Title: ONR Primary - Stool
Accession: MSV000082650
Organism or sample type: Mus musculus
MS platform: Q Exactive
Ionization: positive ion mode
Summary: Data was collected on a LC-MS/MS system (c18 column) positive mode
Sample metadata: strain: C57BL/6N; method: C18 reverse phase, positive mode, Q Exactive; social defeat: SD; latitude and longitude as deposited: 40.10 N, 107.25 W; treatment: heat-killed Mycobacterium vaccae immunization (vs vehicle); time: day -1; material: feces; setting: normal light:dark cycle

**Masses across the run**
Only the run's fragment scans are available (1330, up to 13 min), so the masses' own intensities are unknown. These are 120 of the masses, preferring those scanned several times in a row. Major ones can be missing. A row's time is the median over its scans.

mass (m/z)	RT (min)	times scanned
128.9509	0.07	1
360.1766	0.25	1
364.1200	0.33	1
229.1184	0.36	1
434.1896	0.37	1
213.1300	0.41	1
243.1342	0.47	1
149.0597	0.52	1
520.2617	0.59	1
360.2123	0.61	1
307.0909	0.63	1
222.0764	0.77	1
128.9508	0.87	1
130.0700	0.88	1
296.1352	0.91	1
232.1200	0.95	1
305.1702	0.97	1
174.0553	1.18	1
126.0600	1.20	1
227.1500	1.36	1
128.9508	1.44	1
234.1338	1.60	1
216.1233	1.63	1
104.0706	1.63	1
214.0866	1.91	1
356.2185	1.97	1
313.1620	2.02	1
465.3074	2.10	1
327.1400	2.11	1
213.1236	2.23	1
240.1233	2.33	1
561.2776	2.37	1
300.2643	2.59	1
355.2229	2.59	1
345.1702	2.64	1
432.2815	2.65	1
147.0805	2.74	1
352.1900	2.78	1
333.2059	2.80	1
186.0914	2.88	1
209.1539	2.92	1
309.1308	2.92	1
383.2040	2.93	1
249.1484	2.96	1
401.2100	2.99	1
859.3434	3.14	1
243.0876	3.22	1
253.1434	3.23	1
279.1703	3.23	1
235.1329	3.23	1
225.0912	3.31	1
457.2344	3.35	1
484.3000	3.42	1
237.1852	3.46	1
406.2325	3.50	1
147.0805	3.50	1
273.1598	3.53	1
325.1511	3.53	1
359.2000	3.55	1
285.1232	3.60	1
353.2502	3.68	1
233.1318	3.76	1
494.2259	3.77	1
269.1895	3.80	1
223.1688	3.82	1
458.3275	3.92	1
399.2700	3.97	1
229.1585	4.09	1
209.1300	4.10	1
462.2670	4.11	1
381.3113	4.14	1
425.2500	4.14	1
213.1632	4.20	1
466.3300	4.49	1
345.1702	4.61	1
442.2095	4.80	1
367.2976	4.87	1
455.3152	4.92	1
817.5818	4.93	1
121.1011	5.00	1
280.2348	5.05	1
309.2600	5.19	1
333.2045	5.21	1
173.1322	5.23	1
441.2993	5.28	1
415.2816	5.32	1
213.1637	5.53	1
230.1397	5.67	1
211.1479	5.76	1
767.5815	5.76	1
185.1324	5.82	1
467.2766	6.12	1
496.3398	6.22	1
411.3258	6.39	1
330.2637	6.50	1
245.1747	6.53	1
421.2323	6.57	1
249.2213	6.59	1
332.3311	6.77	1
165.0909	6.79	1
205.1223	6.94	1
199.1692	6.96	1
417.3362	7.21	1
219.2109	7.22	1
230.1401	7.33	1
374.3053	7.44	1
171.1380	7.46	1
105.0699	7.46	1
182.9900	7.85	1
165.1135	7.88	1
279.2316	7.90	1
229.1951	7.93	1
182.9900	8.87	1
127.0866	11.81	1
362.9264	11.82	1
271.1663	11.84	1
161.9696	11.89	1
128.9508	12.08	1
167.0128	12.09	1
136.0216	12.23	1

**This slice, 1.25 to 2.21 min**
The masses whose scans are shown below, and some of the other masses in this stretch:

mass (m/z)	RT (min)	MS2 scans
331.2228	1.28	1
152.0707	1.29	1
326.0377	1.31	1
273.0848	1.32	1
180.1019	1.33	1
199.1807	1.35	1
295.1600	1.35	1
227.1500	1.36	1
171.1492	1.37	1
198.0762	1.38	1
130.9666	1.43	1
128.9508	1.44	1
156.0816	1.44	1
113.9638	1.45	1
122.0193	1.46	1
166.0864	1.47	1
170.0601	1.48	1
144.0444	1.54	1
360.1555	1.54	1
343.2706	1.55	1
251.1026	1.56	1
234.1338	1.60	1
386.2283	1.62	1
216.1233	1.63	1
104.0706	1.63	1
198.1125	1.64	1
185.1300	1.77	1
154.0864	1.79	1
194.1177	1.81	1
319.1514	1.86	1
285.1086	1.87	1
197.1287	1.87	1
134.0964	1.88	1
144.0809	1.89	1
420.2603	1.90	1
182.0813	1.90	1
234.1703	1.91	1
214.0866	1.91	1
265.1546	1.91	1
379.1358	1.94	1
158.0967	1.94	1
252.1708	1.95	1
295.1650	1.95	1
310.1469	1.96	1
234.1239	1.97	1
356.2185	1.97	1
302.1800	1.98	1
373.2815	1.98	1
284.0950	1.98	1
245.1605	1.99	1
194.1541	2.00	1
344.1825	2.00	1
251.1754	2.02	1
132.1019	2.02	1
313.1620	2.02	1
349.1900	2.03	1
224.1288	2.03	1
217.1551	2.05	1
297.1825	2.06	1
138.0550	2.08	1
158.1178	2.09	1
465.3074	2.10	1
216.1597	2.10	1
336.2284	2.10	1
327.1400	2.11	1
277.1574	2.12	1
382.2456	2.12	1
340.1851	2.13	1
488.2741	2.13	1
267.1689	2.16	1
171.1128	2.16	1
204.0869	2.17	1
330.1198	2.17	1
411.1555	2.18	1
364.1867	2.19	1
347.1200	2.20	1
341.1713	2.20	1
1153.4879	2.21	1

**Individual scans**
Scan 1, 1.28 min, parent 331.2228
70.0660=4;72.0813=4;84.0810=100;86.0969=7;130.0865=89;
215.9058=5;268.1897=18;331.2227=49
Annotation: Ion C16H31N2O5+, likely [M+H]+ of C16H30N2O5; structure open. Likely class: Carboxylic acids and derivatives.
Peak assignments:
m/z 70.0660 C4H8N+
m/z 72.0813 C4H10N+
m/z 84.0810 C5H10N+
m/z 86.0969 C5H12N+
m/z 130.0865 C6H12NO2+
m/z 331.2227 precursor
Structure candidates for C16H30N2O5 [M+H]+, most likely first:
NC(CCCCNC(=O)CCCCCCCCC(=O)O)C(=O)O (in silico), p=0.12
NCCCCC(NC(=O)CCCCCCCCC(=O)O)C(=O)O (in silico), p=0.07
other, p=0.81

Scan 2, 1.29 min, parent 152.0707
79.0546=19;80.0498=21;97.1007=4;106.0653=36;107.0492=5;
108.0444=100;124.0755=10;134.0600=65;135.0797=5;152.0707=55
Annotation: The ion is C8H10NO2+.
Peak assignments:
m/z 79.0546 C6H7+ (loss of C2H3NO2)
m/z 80.0498 C5H6N+ (loss of C3H4O2)
m/z 106.0653 C7H8N+ (loss of CH2O2)
m/z 107.0492 C7H7O+ (loss of CH3NO)
m/z 108.0444 C6H6NO+ (loss of C2H4O)
m/z 124.0755 C7H10NO+ (loss of CO)
m/z 134.0600 C8H8NO+ (loss of H2O)
m/z 152.0707 precursor

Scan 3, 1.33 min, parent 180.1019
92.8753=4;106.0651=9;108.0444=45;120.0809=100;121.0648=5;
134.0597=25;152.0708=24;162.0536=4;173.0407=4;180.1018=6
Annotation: Ion C10H14NO2+, likely [M+H]+ of C10H13NO2; structure open.
Peak assignments:
m/z 106.0651 C7H8N+ (loss of C3H6O2)
m/z 108.0444 C6H6NO+ (loss of C4H8O)
m/z 120.0809 C8H10N+ (loss of C2H4O2)
m/z 121.0648 C8H9O+ (loss of C2H5NO)
m/z 134.0597 C8H8NO+ (loss of C2H6O)
m/z 152.0708 C8H10NO2+ (loss of C2H4)
m/z 180.1018 precursor
Structure candidates for C10H13NO2 [M+H]+, most likely first:
N-[4-(2-hydroxyethyl)phenyl]acetamide, CC(=O)Nc1ccc(CCO)cc1, p=0.06
Methyl l-phenylalaninate, COC(=O)C(N)Cc1ccccc1, p=0.04
other, p=0.90

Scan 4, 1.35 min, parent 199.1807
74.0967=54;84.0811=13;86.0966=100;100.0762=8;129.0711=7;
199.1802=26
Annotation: Ion C11H23N2O+, likely [M+H]+ of C11H22N2O; structure open.
Peak assignments:
m/z 74.0967 C4H12N+
m/z 84.0811 C5H10N+
m/z 86.0966 C5H12N+
m/z 100.0762 C5H10NO+ (loss of C6H13N)
m/z 199.1802 precursor

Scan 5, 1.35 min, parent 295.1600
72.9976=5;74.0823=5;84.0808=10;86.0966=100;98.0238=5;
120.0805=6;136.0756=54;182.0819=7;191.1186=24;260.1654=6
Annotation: Low-mass fragments fit 120.0805 C8H10N+, 86.0966 C5H12N+, 84.0808 C5H10N+.

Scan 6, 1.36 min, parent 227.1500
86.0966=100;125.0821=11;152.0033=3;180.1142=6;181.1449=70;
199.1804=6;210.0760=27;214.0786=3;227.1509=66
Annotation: Ion C10H19N4O2+, likely [M+H]+ of C10H18N4O2; structure open. Likely class: Carboxylic acids and derivatives.
Peak assignments:
m/z 86.0966 C5H12N+
m/z 125.0821 C5H9N4+
m/z 180.1142 C9H14N3O+ (loss of CH5NO)
m/z 181.1449 C9H17N4+ (loss of CH2O2)
m/z 227.1509 precursor
Structure candidates for C10H18N4O2 [M+H]+, most likely first:
CC(C)CC(NCc1cn(C)nn1)C(=O)O, p=0.32
CC(C)CC(NCc1ncnn1C)C(=O)O, p=0.03
other, p=0.65

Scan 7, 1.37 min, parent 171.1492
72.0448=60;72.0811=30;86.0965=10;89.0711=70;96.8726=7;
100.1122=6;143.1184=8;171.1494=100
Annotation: Ion C9H19N2O+, likely [M+H]+ of C9H18N2O; structure open.
Peak assignments:
m/z 72.0448 C3H6NO+ (loss of C6H13N)
m/z 72.0811 C4H10N+ (loss of C5H9NO)
m/z 86.0965 C5H12N+ (loss of C4H7NO)
m/z 89.0711 C3H9N2O+ (loss of C6H10)
m/z 100.1122 C6H14N+ (loss of C3H5NO)
m/z 143.1184 C7H15N2O+ (loss of C2H4)
m/z 171.1494 precursor
Structure candidates for C9H18N2O [M+H]+, most likely first:
3-Cyclohexyl-1,1-dimethylurea, CN(C)C(=O)NC1CCCCC1, p=0.17
other, p=0.83

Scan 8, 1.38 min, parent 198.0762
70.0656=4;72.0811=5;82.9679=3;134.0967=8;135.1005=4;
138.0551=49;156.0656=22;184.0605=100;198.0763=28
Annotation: The ion is C9H12NO4+. Likely class: Pyridines and derivatives.
Peak assignments:
m/z 70.0656 C4H8N+
m/z 138.0551 C7H8NO2+ (loss of C2H4O2)
m/z 156.0656 C7H10NO3+ (loss of C2H2O)
m/z 184.0605 C8H10NO4+ (loss of CH2)
m/z 198.0763 precursor

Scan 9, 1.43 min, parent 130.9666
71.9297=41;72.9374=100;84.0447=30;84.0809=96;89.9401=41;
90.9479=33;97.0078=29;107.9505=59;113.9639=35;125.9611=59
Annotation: Likely inorganic or metal-containing ion.

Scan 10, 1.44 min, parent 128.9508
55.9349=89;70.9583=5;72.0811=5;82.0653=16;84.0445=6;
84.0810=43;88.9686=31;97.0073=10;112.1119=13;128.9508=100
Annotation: Likely inorganic or metal-containing ion.

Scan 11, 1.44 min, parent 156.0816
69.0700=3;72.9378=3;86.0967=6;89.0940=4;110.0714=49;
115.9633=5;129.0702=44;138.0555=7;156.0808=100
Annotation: Best ion formula, uncertain: C11H10N+.

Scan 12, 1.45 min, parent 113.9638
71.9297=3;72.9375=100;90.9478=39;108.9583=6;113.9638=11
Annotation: Reads as iron adduct ion (FeC2H4NO+).

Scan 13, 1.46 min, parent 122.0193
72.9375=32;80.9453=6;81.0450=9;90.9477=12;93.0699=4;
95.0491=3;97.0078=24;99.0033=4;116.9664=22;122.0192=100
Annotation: Unassigned.

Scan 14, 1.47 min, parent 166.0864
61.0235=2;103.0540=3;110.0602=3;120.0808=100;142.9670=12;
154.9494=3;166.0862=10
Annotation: Tentatively Phenylalanine, NC(Cc1ccccc1)C(=O)O or a related isomer (C9H11NO2, [M+H]+). Likely class: Carboxylic acids and derivatives.
Peak assignments:
m/z 120.0808 C8H10N+ (loss of CH2O2)
m/z 166.0862 precursor
Structure candidates for C9H11NO2 [M+H]+, most likely first:
Phenylalanine, NC(Cc1ccccc1)C(=O)O, p=0.45
other, p=0.55

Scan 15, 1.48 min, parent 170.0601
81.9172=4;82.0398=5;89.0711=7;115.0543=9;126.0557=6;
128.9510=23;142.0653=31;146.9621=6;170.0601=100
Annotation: Tentatively Indoleacrylic acid, O=C(O)C=Cc1c[nH]c2ccccc12 or a related isomer (C11H9NO2, [M+H-H2O]+).

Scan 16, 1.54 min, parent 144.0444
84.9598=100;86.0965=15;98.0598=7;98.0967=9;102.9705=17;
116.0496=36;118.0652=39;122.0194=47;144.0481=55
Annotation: Best ion formula, uncertain: C9H6NO+. A better scan would help confirm this.

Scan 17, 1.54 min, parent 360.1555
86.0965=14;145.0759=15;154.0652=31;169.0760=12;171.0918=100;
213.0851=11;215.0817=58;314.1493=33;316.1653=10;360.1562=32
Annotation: Ion C18H22N3O5+, likely [M+H]+ of C18H21N3O5; structure open.
Peak assignments:
m/z 86.0965 C5H12N+
m/z 145.0759 C9H9N2+
m/z 154.0652 C11H8N+
m/z 169.0760 C11H9N2+
m/z 171.0918 C11H11N2+
m/z 215.0817 C12H11N2O2+
m/z 314.1493 C17H20N3O3+ (loss of CH2O2)
m/z 316.1653 C17H22N3O3+ (loss of CO2)
m/z 360.1562 precursor
Structure candidates for C18H21N3O5 [M+H]+, most likely first:
CC(C)C(NC(=O)C1Cc2c([nH]c3ccccc23)C(C(=O)O)N1)C(=O)O (in silico), p=0.10
other, p=0.90

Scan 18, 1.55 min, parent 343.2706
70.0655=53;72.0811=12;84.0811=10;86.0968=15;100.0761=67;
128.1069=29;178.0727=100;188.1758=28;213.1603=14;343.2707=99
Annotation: Ion C17H35N4O3+, likely [M+H]+ of C17H34N4O3; structure open. A better scan would help confirm this.
Peak assignments:
m/z 70.0655 C4H8N+
m/z 72.0811 C4H10N+
m/z 84.0811 C5H10N+
m/z 86.0968 C5H12N+
m/z 100.0761 C5H10NO+
m/z 128.1069 C7H14NO+
m/z 188.1758 C9H22N3O+
m/z 213.1603 C11H21N2O2+
m/z 343.2707 precursor

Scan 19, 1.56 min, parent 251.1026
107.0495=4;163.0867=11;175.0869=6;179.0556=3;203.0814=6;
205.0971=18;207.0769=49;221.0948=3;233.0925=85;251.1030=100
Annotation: The ion is C12H15N2O4+.
Peak assignments:
m/z 107.0495 C7H7O+
m/z 163.0867 C9H11N2O+ (loss of C3H4O3)
m/z 175.0869 C10H11N2O+ (loss of C2H4O3)
m/z 203.0814 C11H11N2O2+ (loss of CH4O2)
m/z 205.0971 C11H13N2O2+ (loss of CH2O2)
m/z 207.0769 C10H11N2O3+ (loss of C2H4O)
m/z 233.0925 C12H13N2O3+ (loss of H2O)
m/z 251.1030 precursor

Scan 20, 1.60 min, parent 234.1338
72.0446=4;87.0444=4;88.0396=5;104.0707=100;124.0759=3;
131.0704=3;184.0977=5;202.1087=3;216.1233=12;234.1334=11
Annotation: Tentatively Methyl pantothenate, COC(=O)CCNC(=O)C(O)C(C)(C)CO (C10H19NO5, [M+H]+). Likely class: Carboxylic acids and derivatives.
Peak assignments:
m/z 87.0444 C4H7O2+
m/z 88.0396 C3H6NO2+
m/z 104.0707 C4H10NO2+
m/z 184.0977 C9H14NO3+
m/z 216.1233 C10H18NO4+ (loss of H2O)
m/z 234.1334 precursor
Structure candidates for C10H19NO5 [M+H]+, most likely first:
Methyl pantothenate, COC(=O)CCNC(=O)C(O)C(C)(C)CO, p=0.63
other, p=0.37

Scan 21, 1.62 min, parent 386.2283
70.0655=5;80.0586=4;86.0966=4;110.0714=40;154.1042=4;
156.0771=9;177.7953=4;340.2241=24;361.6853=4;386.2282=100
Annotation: Best ion formula, uncertain: C18H32N3O6+. Likely class: Carboxylic acids and derivatives.
Peak assignments:
m/z 70.0655 C4H8N+
m/z 86.0966 C5H12N+
m/z 110.0714 C5H8N3+
m/z 156.0771 C6H10N3O2+
m/z 340.2241 C17H30N3O4+ (loss of CH2O2)
m/z 386.2282 precursor

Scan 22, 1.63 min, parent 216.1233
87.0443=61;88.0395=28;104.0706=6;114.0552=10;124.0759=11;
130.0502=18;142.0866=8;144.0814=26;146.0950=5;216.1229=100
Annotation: Comes out with scan 20, and together they fit one molecule, C10H19NO5, as [M+H]+ there and [M+H-H2O]+ here. That would make the ion C10H18NO4+.
Peak assignments:
m/z 87.0443 C4H7O2+
m/z 88.0395 C3H6NO2+
m/z 104.0706 C4H10NO2+
m/z 114.0552 C5H8NO2+
m/z 124.0759 C7H10NO+ (loss of C3H8O3)
m/z 130.0502 C5H8NO3+ (loss of C5H10O)
m/z 142.0866 C7H12NO2+ (loss of C3H6O2)
m/z 144.0814 C10H10N+
m/z 216.1229 precursor

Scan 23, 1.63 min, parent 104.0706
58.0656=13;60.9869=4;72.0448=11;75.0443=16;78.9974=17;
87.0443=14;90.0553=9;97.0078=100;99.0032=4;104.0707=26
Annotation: The ion is C4H10NO2+. May be an in-source fragment. Some main peaks are unassigned, so the spectrum may be mixed.

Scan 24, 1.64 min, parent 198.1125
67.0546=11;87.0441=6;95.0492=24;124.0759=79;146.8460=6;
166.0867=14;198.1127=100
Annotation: Ion C10H16NO3+, likely [M+H]+ of C10H15NO3; structure open.
Peak assignments:
m/z 67.0546 C5H7+
m/z 87.0441 C4H7O2+
m/z 95.0492 C6H7O+
m/z 124.0759 C7H10NO+ (loss of C3H6O2)
m/z 166.0867 C9H12NO2+ (loss of CH4O)
m/z 198.1127 precursor

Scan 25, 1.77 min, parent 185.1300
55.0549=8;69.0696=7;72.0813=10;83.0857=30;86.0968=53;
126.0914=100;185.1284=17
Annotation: Low-mass fragments fit 126.0914 C7H12NO+, 86.0968 C5H12N+, 83.0857 C6H11+, 72.0813 C4H10N+, 69.0696 C5H9+, 55.0549 C4H7+.

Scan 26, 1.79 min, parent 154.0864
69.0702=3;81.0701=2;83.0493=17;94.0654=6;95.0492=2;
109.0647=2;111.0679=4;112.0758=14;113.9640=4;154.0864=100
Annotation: The ion is C8H12NO2+.
Peak assignments:
m/z 69.0702 C5H9+ (loss of C3H3NO2)
m/z 81.0701 C6H9+ (loss of C2H3NO2)
m/z 83.0493 C5H7O+ (loss of C3H5NO)
m/z 94.0654 C6H8N+ (loss of C2H4O2)
m/z 95.0492 C6H7O+ (loss of C2H5NO)
m/z 109.0647 C7H9O+ (loss of CH3NO)
m/z 112.0758 C6H10NO+ (loss of C2H2O)
m/z 154.0864 precursor

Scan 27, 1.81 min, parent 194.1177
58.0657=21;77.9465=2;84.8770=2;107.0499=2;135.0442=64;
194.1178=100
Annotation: Tentatively (4-carboxyphenyl)methyl-trimethylazanium, C[N+](C)(C)Cc1ccc(C(=O)O)cc1 (C11H16NO2, [M]+).
Peak assignments:
m/z 58.0657 C3H8N+
m/z 135.0442 C8H7O2+ (loss of C3H9N)
m/z 194.1178 precursor
Structure candidates for C11H16NO2 [M]+, most likely first:
(4-carboxyphenyl)methyl-trimethylazanium, C[N+](C)(C)Cc1ccc(C(=O)O)cc1, p=0.58
(3-carboxyphenyl)methyl-trimethylazanium, C[N+](C)(C)Cc1cccc(C(=O)O)c1, p=0.06
other, p=0.36

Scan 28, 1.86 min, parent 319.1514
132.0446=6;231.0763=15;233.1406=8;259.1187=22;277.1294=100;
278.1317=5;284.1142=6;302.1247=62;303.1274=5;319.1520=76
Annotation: Best ion formula, uncertain: C14H19N6O3+.
Peak assignments:
m/z 132.0446 C8H6NO+
m/z 231.0763 C12H11N2O3+ (loss of C2H8N4)
m/z 233.1406 C12H17N4O+ (loss of C2H2N2O2)
m/z 259.1187 C13H15N4O2+ (loss of CH4N2O)
m/z 277.1294 C13H17N4O3+ (loss of CH2N2)
m/z 284.1142 C14H14N5O2+ (loss of H2O + NH3)
m/z 302.1247 C14H16N5O3+ (loss of NH3)
m/z 319.1520 precursor

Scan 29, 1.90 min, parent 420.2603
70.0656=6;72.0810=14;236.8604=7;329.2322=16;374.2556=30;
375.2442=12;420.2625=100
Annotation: Neutral losses: CH2O2 to 374.2556. Low-mass fragments fit 72.0810 C4H10N+, 70.0656 C4H8N+. Ranked ion formulas (unconfirmed): C20H38NO8+ 0.29; C21H42NO3S2+ 0.14.

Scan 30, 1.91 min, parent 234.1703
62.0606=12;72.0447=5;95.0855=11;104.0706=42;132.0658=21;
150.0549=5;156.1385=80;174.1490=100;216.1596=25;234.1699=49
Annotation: The ion is C11H24NO4+.
Peak assignments:
m/z 62.0606 C2H8NO+
m/z 72.0447 C3H6NO+
m/z 95.0855 C7H11+
m/z 104.0706 C4H10NO2+
m/z 132.0658 C5H10NO3+
m/z 156.1385 C9H18NO+ (loss of C2H6O3)
m/z 174.1490 C9H20NO2+ (loss of C2H4O2)
m/z 216.1596 C11H22NO3+ (loss of H2O)
m/z 234.1699 precursor

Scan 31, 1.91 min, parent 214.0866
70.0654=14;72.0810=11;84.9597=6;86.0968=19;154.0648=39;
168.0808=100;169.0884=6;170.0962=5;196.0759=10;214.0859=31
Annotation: Ion C13H12NO2+, likely [M+H]+ of C13H11NO2; structure open.
Peak assignments:
m/z 154.0648 C11H8N+ (loss of C2H4O2)
m/z 168.0808 C12H10N+ (loss of CH2O2)
m/z 170.0962 C12H12N+ (loss of CO2)
m/z 196.0759 C13H10NO+ (loss of H2O)
m/z 214.0859 precursor

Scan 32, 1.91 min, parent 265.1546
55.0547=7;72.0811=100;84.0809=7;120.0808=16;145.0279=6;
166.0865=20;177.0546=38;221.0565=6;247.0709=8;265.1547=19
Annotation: Best structure, with high confidence: Feruloylputrescine, COc1cc(C=CC(=O)NCCCCN)ccc1O (C14H20N2O3, [M+H]+). Likely class: Cinnamic acids and derivatives.
Peak assignments:
m/z 55.0547 C4H7+
m/z 72.0811 C4H10N+ (*CCCCN)
m/z 84.0809 C5H10N+
m/z 120.0808 C8H10N+
m/z 145.0279 C9H5O2+
m/z 166.0865 C9H12NO2+ (loss of C5H9NO)
m/z 177.0546 C10H9O3+ feruloyl acylium
m/z 265.1547 precursor
Structure candidates for C14H20N2O3 [M+H]+, most likely first:
Feruloylputrescine, COc1cc(C=CC(=O)NCCCCN)ccc1O, p=0.91
other, p=0.09

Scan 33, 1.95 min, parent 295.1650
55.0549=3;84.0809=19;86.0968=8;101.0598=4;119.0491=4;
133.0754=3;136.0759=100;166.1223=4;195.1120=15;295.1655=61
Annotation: The ion is C15H23N2O4+. Likely class: Carboxylic acids and derivatives.
Peak assignments:
m/z 84.0809 C5H10N+
m/z 86.0968 C5H12N+
m/z 119.0491 C8H7O+
m/z 136.0759 C8H10NO+
m/z 166.1223 C10H16NO+
m/z 195.1120 C10H15N2O2+
m/z 295.1655 precursor
Structure candidates for C15H22N2O4 [M+H]+, most likely first:
2-(6-aminohexanoylamino)-3-(4-hydroxyphenyl)propanoic acid, NCCCCCC(=O)NC(Cc1ccc(O)cc1)C(=O)O, p=0.12
other, p=0.88

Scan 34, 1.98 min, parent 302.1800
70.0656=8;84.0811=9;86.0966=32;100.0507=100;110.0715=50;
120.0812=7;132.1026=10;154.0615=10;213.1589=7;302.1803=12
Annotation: Low-mass fragments fit 132.1026 C6H14NO2+, 100.0507 C3H6N3O+, 86.0966 C5H12N+, 84.0811 C5H10N+, 70.0656 C4H8N+.

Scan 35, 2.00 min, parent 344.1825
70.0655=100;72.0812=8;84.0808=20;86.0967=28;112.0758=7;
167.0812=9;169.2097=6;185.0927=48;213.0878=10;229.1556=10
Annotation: Tentatively Asp-Pro-Ile, CCC(C)C(NC(=O)C1CCCN1C(=O)C(N)CC(=O)O)C(=O)O or a related isomer (C15H25N3O6, [M+H]+).
Peak assignments:
m/z 70.0655 C4H8N+
m/z 72.0812 C4H10N+
m/z 84.0808 C5H10N+
m/z 86.0967 C5H12N+
m/z 112.0758 C6H10NO+
m/z 167.0812 C8H11N2O2+
m/z 185.0927 C8H13N2O3+
m/z 213.0878 C9H13N2O4+
m/z 229.1556 C11H21N2O3+
Structure candidates for C15H25N3O6 [M+H]+, most likely first:
Asp-Pro-Ile, CCC(C)C(NC(=O)C1CCCN1C(=O)C(N)CC(=O)O)C(=O)O, p=0.12
Asp-Pro-Leu, CC(C)CC(NC(=O)C1CCCN1C(=O)C(N)CC(=O)O)C(=O)O, p=0.12
other, p=0.76

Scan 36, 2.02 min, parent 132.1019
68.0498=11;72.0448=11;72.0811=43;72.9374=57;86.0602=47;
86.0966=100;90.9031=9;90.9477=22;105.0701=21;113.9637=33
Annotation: Ion C6H14NO2+, likely [M+H]+ of C6H13NO2; structure open. Likely class: Carboxylic acids and derivatives.
Peak assignments:
m/z 68.0498 C4H6N+
m/z 72.0448 C3H6NO+ (loss of C3H8O)
m/z 72.0811 C4H10N+ (loss of C2H4O2)
m/z 86.0602 C4H8NO+ (loss of C2H6O)
m/z 86.0966 C5H12N+ (loss of CH2O2)
Structure candidates for C6H13NO2 [M+H]+, most likely first:
Leucine, CC(C)CC(N)C(=O)O, p=0.16
Isoleucine, CCC(C)C(N)C(=O)O, p=0.14
other, p=0.70

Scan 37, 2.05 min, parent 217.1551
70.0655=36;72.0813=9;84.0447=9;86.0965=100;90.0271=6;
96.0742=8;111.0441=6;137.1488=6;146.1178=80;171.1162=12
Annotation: Ion C10H21N2O3+, likely [M+H]+ of C10H20N2O3; structure open. Likely class: Carboxylic acids and derivatives.
Peak assignments:
m/z 70.0655 C4H8N+
m/z 72.0813 C4H10N+
m/z 84.0447 C4H6NO+
m/z 86.0965 C5H12N+
m/z 111.0441 C6H7O2+
m/z 146.1178 C7H16NO2+ (loss of C3H5NO)

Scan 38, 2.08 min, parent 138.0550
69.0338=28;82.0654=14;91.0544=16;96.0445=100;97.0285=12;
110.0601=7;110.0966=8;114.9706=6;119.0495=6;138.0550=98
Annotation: The ion is C7H8NO2+.
Peak assignments:
m/z 69.0338 C4H5O+ (loss of C3H3NO)
m/z 82.0654 C5H8N+ (loss of C2O2)
m/z 96.0445 C5H6NO+ (loss of C2H2O)
m/z 97.0285 C5H5O2+ (loss of C2H3N)
m/z 110.0601 C6H8NO+ (loss of CO)
m/z 138.0550 precursor

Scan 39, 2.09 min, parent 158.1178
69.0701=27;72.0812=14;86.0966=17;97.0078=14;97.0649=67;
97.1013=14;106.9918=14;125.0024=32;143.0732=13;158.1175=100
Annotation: The ion is C8H16NO2+.
Peak assignments:
m/z 69.0701 C5H9+ (loss of C3H7NO2)
m/z 72.0812 C4H10N+ (loss of C4H6O2)
m/z 86.0966 C5H12N+ (loss of C3H4O2)
m/z 97.0649 C6H9O+ (loss of C2H7NO)
m/z 97.1013 C7H13+ (loss of CH3NO2)
m/z 158.1175 precursor

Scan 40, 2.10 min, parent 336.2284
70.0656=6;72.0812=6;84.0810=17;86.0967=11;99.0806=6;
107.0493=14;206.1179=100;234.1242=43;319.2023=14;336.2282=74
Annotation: Ion C18H30N3O3+, likely [M+H]+ of C18H29N3O3; structure open. Likely class: Phenols.
Peak assignments:
m/z 70.0656 C4H8N+
m/z 72.0812 C4H10N+
m/z 84.0810 C5H10N+
m/z 86.0967 C5H12N+
m/z 99.0806 C6H11O+
m/z 107.0493 C7H7O+
m/z 206.1179 C12H16NO2+
m/z 234.1242 C12H16N3O2+
m/z 319.2023 C18H27N2O3+ (loss of NH3)
m/z 336.2282 precursor
Structure candidates for C18H29N3O3 [M+H]+, most likely first:
CC(=O)NCCCCNCCCNC(=O)CCc1ccc(O)cc1 (in silico), p=0.20
other, p=0.80

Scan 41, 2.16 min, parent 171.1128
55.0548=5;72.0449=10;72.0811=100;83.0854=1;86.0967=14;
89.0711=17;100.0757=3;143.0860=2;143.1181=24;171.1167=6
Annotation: The ion is C8H15N2O2+.
Peak assignments:
m/z 55.0548 C4H7+
m/z 72.0449 C3H6NO+ (loss of C5H9NO)
m/z 72.0811 C4H10N+ (loss of C4H5NO2)
m/z 86.0967 C5H12N+ (loss of C3H3NO2)
m/z 89.0711 C3H9N2O+ (loss of C5H6O)
m/z 143.1181 C7H15N2O+ (loss of CO)
Structure candidates for C8H14N2O2 [M+H]+, most likely first:
2-methyl-5-propan-2-yl-2,5-dihydropyrazine-3,6-diol, CC1N=C(O)C(C(C)C)N=C1O, p=0.21
3-(2-methylpropyl)piperazine-2,5-dione, CC(C)CC1NC(=O)CNC1=O, p=0.04
other, p=0.75

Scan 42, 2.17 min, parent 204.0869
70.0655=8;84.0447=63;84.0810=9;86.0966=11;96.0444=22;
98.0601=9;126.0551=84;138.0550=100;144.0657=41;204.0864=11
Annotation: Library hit: N-acetylglucosamine; C8H15NO6; [M+H-H2O]+; CC(=O)NC1C(O)OC(CO)C(O)C1O. The isomer N-Acetyl-D-Mannosamine (CC(=O)NC(C=O)C(O)C(O)C(O)CO) fits about as well. Compound class: Organic oxygen compounds / Organooxygen compounds.
Peak assignments:
m/z 84.0447 C4H6NO+
m/z 96.0444 C5H6NO+
m/z 98.0601 C5H8NO+
m/z 126.0551 C6H8NO2+ (loss of C2H6O3)
m/z 138.0550 C7H8NO2+
m/z 144.0657 C6H10NO3+ (loss of C2H4O2)
m/z 204.0864 precursor

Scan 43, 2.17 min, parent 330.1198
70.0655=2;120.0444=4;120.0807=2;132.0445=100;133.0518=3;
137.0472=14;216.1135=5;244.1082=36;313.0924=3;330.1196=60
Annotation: C15H16N5O4+ fits the precursor's mass; [M+H]+ of C15H15N5O4. Structure not assigned.
Peak assignments:
m/z 132.0445 C8H6NO+
m/z 137.0472 C7H7NO2+•
m/z 216.1135 C12H14N3O+
m/z 244.1082 C13H14N3O2+ (loss of C2H2N2O2)
m/z 330.1196 precursor

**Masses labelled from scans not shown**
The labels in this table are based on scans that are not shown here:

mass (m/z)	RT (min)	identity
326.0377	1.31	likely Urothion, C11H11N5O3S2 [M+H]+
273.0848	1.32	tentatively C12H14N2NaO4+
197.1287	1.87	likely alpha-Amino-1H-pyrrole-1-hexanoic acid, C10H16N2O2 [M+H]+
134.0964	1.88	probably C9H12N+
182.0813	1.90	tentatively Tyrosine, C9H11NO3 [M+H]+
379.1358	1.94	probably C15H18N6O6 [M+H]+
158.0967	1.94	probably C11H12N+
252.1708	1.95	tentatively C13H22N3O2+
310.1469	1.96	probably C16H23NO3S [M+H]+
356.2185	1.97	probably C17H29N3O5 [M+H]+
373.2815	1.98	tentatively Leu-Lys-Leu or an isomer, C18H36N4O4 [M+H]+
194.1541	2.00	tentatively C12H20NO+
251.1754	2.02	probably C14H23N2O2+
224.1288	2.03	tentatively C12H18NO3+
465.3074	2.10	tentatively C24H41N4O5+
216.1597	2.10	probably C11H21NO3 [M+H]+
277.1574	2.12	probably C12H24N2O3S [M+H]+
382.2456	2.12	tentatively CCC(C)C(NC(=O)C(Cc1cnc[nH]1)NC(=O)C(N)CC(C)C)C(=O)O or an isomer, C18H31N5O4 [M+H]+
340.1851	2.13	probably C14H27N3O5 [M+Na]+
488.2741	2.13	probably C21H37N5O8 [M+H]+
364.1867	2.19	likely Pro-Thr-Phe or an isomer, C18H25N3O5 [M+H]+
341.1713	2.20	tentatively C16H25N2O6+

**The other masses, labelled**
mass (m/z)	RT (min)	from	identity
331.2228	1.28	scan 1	probably C16H30N2O5 [M+H]+
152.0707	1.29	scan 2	C8H10NO2+
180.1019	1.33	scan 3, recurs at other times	probably C10H13NO2 [M+H]+ (perhaps background, or a peak's tail)
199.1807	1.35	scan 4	probably C11H22N2O [M+H]+
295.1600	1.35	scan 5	unknown
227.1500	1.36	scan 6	probably C10H18N4O2 [M+H]+
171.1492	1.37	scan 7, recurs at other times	probably C9H18N2O [M+H]+ (perhaps background, or a peak's tail)
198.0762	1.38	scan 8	C9H12NO4+
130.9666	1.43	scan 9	probably an inorganic or metal-containing ion
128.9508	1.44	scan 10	probably an inorganic or metal-containing ion
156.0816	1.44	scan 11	tentatively C11H10N+
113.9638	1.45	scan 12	probably an iron adduct ion
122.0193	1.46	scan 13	unknown
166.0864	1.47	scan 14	tentatively Phenylalanine or an isomer, C9H11NO2 [M+H]+
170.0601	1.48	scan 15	tentatively Indoleacrylic acid or an isomer, C11H9NO2 [M+H-H2O]+
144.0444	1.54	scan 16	tentatively C9H6NO+
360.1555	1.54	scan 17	probably C18H21N3O5 [M+H]+
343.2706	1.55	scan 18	probably C17H34N4O3 [M+H]+
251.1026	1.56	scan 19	C12H15N2O4+
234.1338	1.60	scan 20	tentatively Methyl pantothenate, C10H19NO5 [M+H]+
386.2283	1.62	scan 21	tentatively C18H32N3O6+
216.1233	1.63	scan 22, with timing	probably [M+H-H2O]+ of the molecule that gives 234.1338 (tentatively Methyl pantothenate)
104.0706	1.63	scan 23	probably C4H10NO2+ (the spectrum may be mixed)
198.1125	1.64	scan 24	probably C10H15NO3 [M+H]+
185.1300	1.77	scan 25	unknown
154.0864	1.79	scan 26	C8H12NO2+
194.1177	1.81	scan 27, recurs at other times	tentatively (4-carboxyphenyl)methyl-trimethylazanium, C11H16NO2 [M]+, usually a lab contaminant (perhaps background, or a peak's tail)
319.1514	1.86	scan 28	tentatively C14H19N6O3+
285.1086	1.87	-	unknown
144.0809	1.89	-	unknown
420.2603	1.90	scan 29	unknown
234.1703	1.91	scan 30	C11H24NO4+
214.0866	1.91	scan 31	probably C13H11NO2 [M+H]+
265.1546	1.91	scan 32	Feruloylputrescine, C14H20N2O3 [M+H]+
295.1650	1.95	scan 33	C15H23N2O4+
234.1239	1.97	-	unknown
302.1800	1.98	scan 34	unknown
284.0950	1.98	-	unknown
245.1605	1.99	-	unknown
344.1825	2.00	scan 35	tentatively Asp-Pro-Ile or an isomer, C15H25N3O6 [M+H]+
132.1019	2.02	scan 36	probably C6H13NO2 [M+H]+
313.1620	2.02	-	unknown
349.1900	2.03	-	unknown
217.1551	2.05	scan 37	probably C10H20N2O3 [M+H]+
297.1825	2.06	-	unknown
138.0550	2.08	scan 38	C7H8NO2+
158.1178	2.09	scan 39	C8H16NO2+
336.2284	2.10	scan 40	probably C18H29N3O3 [M+H]+
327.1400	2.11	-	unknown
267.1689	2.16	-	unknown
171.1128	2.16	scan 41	C8H15N2O2+
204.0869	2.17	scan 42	putatively N-acetylglucosamine or an isomer, C8H15NO6 [M+H-H2O]+
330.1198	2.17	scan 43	probably C15H15N5O4 [M+H]+
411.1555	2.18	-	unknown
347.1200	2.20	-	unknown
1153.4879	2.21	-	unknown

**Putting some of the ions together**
- At 1.60 min, 2 masses probably come from one molecule, tentatively Methyl pantothenate (C10H19NO5): 234.1338 [M+H]+ and 216.1233 [M+H-H2O]+.